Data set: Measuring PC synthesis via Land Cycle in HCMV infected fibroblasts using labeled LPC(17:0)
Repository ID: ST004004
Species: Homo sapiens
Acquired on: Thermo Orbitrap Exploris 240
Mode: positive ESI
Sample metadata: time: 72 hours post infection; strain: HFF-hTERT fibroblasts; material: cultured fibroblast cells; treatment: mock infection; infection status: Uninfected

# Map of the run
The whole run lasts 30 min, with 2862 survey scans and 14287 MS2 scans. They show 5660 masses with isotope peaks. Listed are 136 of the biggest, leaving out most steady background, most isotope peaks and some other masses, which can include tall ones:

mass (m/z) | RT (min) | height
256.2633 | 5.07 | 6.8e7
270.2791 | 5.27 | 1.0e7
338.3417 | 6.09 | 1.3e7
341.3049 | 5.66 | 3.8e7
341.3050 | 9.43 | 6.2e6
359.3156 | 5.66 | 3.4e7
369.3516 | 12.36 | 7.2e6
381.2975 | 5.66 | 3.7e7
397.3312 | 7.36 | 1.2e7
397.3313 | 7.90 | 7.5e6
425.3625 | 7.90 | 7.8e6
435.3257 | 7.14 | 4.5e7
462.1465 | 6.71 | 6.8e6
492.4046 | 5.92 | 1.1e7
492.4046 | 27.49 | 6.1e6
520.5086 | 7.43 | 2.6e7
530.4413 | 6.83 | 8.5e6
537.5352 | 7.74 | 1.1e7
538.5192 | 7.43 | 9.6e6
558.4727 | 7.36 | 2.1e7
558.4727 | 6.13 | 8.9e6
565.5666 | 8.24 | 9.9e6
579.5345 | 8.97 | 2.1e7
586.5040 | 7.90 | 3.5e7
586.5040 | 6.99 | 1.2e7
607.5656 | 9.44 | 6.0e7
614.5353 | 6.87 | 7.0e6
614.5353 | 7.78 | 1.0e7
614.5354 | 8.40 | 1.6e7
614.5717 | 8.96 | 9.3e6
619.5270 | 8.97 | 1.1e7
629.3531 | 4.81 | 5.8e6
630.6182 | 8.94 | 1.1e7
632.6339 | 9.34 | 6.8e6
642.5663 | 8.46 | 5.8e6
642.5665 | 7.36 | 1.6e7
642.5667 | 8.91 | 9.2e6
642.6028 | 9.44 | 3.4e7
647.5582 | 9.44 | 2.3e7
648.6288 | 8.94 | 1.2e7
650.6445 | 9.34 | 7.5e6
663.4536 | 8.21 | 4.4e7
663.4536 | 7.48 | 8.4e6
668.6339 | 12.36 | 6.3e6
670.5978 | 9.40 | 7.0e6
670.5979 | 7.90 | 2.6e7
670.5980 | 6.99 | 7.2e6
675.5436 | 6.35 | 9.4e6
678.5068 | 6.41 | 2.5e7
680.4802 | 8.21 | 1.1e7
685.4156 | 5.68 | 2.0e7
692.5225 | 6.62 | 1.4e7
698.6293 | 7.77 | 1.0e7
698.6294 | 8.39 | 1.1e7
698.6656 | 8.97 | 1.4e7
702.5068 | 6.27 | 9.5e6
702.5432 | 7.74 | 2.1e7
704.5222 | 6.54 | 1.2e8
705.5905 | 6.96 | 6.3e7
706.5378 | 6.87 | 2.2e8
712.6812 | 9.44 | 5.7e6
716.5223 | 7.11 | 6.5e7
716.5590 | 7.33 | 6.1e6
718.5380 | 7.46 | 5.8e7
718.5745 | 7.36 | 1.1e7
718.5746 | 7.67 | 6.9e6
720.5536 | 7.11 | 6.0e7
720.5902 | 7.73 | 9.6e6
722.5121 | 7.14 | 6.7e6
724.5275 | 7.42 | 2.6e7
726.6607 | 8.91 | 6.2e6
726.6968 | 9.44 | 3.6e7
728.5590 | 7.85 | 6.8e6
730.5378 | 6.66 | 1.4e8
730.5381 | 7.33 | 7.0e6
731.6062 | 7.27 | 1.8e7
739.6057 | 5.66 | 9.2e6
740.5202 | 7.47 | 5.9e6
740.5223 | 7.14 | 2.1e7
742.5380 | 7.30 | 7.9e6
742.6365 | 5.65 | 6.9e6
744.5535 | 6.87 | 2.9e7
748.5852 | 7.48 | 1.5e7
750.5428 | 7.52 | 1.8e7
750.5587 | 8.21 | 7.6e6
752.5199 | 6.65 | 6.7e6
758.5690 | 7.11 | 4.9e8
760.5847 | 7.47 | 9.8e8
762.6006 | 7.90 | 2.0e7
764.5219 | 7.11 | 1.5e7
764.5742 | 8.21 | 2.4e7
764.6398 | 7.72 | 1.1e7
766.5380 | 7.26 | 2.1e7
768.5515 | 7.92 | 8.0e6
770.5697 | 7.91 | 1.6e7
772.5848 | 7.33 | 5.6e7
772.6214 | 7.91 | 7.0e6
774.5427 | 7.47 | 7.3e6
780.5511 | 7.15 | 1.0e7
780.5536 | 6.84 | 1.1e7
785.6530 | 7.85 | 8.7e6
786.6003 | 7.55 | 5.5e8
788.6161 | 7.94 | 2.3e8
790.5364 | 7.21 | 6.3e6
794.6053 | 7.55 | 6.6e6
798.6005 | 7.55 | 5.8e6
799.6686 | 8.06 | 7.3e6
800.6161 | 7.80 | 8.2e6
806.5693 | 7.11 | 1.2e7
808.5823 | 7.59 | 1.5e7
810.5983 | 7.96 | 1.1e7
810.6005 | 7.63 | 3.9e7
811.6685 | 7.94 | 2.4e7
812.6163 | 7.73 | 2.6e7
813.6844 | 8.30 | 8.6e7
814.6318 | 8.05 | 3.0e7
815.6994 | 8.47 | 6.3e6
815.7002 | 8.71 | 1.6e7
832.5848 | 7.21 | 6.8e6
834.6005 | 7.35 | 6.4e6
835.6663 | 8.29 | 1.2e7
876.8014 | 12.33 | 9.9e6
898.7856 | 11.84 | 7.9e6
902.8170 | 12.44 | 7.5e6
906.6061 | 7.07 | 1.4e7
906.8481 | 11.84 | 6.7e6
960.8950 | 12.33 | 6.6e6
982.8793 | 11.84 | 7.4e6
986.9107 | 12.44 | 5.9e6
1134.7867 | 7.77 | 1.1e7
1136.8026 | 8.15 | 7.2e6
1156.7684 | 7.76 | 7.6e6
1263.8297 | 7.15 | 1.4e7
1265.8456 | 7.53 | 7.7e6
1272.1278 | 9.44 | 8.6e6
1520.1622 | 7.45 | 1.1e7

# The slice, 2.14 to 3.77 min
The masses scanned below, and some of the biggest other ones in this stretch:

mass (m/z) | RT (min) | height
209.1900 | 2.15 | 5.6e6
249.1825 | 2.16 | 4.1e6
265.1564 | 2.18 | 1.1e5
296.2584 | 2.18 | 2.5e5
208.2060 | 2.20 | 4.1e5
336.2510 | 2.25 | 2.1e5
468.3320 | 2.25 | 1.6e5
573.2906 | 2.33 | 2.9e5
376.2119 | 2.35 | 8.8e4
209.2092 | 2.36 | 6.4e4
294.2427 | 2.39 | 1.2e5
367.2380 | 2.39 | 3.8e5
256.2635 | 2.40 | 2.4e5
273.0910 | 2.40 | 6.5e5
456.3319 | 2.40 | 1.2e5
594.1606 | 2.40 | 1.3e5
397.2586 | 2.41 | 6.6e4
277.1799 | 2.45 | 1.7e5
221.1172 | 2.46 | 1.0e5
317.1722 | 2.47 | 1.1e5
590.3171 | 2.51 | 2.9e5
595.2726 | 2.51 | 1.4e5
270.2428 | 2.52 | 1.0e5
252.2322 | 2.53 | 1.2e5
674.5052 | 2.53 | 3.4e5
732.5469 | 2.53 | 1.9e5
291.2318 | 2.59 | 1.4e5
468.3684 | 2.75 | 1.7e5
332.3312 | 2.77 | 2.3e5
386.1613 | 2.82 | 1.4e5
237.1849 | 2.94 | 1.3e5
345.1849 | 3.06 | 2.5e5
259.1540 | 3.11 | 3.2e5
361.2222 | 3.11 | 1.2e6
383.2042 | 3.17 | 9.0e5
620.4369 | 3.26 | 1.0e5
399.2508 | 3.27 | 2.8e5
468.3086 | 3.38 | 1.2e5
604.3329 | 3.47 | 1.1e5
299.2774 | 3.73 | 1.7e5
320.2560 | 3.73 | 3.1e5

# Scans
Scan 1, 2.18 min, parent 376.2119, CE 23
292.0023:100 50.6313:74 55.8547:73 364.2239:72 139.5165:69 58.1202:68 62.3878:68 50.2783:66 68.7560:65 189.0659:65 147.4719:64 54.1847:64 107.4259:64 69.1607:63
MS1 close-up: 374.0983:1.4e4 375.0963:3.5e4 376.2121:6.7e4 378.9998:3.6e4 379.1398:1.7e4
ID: Tentative composition C21H30NO5+. Some main peaks are unassigned, so the spectrum may be mixed.

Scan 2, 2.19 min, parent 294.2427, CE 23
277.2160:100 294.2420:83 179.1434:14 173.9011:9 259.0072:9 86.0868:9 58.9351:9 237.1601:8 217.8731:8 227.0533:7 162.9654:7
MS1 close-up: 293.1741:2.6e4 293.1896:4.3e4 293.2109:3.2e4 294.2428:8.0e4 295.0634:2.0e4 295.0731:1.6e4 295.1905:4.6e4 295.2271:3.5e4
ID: Ion formula C18H32NO2+; adduct and structure open.
Assigned peaks:
- 294.2420 = C18H32NO2+ precursor
- 277.2160 = C18H29O2+ (NH3 lost)
- 179.1434 = C12H19O+

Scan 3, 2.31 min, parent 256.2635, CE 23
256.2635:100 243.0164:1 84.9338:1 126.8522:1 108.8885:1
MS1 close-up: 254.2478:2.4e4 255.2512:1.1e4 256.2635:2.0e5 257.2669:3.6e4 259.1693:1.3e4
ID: Tentative composition C16H34NO+.

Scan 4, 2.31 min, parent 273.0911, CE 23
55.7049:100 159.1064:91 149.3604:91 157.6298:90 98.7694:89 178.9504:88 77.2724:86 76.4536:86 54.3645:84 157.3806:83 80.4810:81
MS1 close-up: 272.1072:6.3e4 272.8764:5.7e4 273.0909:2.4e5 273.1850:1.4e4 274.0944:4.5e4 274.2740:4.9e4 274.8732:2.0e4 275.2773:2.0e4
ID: Tentative composition C19H13O2+. A better scan would help confirm this. Some main peaks are unassigned, so the spectrum may be mixed.

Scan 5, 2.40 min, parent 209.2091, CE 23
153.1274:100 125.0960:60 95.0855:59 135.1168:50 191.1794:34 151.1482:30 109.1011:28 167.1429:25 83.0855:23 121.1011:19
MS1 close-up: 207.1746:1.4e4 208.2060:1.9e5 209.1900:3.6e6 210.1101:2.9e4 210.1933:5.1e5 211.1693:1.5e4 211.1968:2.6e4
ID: Tentative composition C14H26N+. The selected precursor is its M+1 isotope peak. The spectrum may be mixed.

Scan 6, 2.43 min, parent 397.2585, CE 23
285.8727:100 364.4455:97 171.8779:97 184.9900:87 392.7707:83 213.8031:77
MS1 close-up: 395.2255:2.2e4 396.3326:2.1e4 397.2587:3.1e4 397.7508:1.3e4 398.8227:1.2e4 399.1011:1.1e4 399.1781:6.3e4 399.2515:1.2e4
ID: Tentative composition C22H37O6+. A better scan would help confirm this. Some main peaks are unassigned, so the spectrum may be mixed.

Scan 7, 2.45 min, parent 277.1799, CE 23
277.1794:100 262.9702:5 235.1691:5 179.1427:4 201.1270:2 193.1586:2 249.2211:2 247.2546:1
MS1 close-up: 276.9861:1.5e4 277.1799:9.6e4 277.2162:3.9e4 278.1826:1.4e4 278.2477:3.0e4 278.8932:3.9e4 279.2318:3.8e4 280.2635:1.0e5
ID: Tentative composition C17H25O3+. A better scan would help confirm this.
Assigned peaks:
- 277.1794 = C17H25O3+ precursor
- 235.1691 = C15H23O2+ (C2H2O lost)
- 201.1270 = C14H17O+ (C3H8O2 lost)
- 193.1586 = C13H21O+ (C4H4O2 lost)
- 179.1427 = C12H19O+ (C5H6O2 lost)

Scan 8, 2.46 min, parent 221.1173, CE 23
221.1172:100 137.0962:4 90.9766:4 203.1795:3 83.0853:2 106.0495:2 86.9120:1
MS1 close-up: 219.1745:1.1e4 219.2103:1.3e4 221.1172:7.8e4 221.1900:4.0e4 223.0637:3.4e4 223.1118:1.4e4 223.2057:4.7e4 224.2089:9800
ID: Ion formula C13H17O3+; adduct and structure open. A better scan would help confirm this.

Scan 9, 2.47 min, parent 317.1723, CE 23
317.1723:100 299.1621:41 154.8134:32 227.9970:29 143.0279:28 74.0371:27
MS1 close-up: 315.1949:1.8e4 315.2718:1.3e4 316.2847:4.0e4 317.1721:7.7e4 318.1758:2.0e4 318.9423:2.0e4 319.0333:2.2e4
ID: Tentative composition C17H26NaO4+. A better scan would help confirm this.

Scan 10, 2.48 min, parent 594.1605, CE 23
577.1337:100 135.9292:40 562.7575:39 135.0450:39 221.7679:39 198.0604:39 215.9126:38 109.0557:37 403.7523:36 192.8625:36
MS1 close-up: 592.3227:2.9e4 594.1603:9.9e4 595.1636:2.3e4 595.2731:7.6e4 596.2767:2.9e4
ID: Tentative composition C30H28NO12+. A better scan would help confirm this. Some main peaks are unassigned, so the spectrum may be mixed.

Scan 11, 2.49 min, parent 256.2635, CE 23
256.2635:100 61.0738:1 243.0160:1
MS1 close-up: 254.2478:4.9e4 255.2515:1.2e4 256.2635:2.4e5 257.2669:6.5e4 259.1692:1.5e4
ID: Tentative composition C16H34NO+. This ion alone may not settle the call.

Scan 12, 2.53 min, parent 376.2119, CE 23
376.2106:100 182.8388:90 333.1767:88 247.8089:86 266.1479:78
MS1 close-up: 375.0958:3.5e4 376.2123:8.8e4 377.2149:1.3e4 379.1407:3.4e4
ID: Tentative composition C21H30NO5+. This ion alone may not settle the call. Some main peaks are unassigned, so the spectrum may be mixed.

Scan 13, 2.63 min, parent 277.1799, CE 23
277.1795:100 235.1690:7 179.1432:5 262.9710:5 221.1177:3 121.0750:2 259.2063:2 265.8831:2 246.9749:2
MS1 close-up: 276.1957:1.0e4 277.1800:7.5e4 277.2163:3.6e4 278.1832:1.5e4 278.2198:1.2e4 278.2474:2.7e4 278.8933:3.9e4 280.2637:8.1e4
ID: Ion formula C17H25O3+; adduct and structure open. A better scan would help confirm this.
Assigned peaks:
- 277.1795 = C17H25O3+ precursor
- 235.1690 = C15H23O2+ (C2H2O lost)
- 221.1177 = C13H17O3+ (C4H8 lost)
- 179.1432 = C12H19O+ (C5H6O2 lost)

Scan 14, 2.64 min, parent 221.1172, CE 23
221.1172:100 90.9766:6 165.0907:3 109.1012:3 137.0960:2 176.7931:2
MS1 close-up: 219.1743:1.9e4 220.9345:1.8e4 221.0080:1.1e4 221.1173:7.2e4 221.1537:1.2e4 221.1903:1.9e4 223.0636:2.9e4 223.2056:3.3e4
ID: Ion formula C13H17O3+; adduct and structure open. A better scan would help confirm this.
Candidates for C13H16O3 [M+H]+, with the chance of each:
- 1-butan-2-yl-4-oxatricyclo[5.2.1.02,6]dec-8-ene-3,5-dione, CCC(C)C12C=CC(C1)C1C(=O)OC(=O)C12, p=13%
- 2-butyl-4-oxatricyclo[5.2.1.02,6]dec-8-ene-3,5-dione, CCCCC12C(=O)OC(=O)C1C1C=CC2C1, p=4%
- something else, p=83%
Assigned peaks:
- 221.1172 = C13H17O3+ precursor
- 165.0907 = C10H13O2+ (C3H4O lost)
- 137.0960 = C9H13O+ (C4H4O2 lost)
- 109.1012 = C8H13+

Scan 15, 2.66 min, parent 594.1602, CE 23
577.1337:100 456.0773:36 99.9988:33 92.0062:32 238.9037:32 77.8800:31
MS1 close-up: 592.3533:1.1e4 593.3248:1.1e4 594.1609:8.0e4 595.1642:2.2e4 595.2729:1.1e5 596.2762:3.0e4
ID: Tentative composition C30H28NO12+. A better scan would help confirm this. Some main peaks are unassigned, so the spectrum may be mixed.

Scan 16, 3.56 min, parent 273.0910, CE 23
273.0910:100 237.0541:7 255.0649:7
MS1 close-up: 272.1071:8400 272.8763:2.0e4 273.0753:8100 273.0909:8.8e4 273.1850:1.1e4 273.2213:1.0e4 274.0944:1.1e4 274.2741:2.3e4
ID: Tentative composition C19H13O2+. A better scan would help confirm this.

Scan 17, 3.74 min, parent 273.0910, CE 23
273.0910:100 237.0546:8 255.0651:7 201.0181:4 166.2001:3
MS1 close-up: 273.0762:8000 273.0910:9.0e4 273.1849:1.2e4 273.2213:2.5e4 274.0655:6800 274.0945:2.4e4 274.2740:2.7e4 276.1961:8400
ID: Tentative composition C19H13O2+. A better scan would help confirm this.

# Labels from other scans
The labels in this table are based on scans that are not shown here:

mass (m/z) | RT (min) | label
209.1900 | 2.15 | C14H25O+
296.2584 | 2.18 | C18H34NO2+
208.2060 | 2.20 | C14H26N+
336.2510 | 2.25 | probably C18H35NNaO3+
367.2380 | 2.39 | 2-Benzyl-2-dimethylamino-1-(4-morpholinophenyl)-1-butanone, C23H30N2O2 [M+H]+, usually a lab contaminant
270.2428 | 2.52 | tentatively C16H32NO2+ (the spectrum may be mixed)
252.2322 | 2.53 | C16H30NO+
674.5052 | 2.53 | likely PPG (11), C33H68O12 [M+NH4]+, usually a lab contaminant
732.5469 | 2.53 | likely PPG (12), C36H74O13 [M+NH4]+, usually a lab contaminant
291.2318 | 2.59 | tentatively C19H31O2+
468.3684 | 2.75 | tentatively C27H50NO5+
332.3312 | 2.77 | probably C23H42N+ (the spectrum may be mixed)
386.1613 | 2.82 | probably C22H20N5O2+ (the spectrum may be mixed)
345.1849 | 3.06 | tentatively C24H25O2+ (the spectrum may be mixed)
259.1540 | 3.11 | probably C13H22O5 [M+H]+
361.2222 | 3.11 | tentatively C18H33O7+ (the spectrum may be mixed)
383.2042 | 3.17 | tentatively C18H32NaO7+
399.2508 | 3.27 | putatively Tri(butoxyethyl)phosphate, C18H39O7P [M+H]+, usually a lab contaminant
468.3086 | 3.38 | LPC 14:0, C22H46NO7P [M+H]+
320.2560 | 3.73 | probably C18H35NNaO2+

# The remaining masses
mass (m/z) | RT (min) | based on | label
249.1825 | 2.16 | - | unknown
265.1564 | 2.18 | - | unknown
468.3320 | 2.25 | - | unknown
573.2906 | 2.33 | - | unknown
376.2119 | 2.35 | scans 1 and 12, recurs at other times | tentatively C21H30NO5+ (the spectrum may be mixed) (perhaps background, or a peak's tail)
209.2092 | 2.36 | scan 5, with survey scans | probably an isotope peak of 208.2060
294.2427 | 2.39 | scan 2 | C18H32NO2+
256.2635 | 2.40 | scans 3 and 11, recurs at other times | tentatively C16H34NO+ (perhaps background, or a peak's tail)
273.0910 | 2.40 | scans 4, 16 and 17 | tentatively C19H13O2+ (the spectrum may be mixed)
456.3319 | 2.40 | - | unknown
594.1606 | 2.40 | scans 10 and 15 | tentatively C30H28NO12+ (the spectrum may be mixed)
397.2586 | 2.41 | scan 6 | tentatively C22H37O6+ (the spectrum may be mixed)
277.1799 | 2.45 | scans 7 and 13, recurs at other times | tentatively C17H25O3+ (perhaps background, or a peak's tail)
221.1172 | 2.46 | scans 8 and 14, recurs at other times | probably C13H17O3+ (perhaps background, or a peak's tail)
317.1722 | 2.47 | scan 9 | tentatively C17H26NaO4+
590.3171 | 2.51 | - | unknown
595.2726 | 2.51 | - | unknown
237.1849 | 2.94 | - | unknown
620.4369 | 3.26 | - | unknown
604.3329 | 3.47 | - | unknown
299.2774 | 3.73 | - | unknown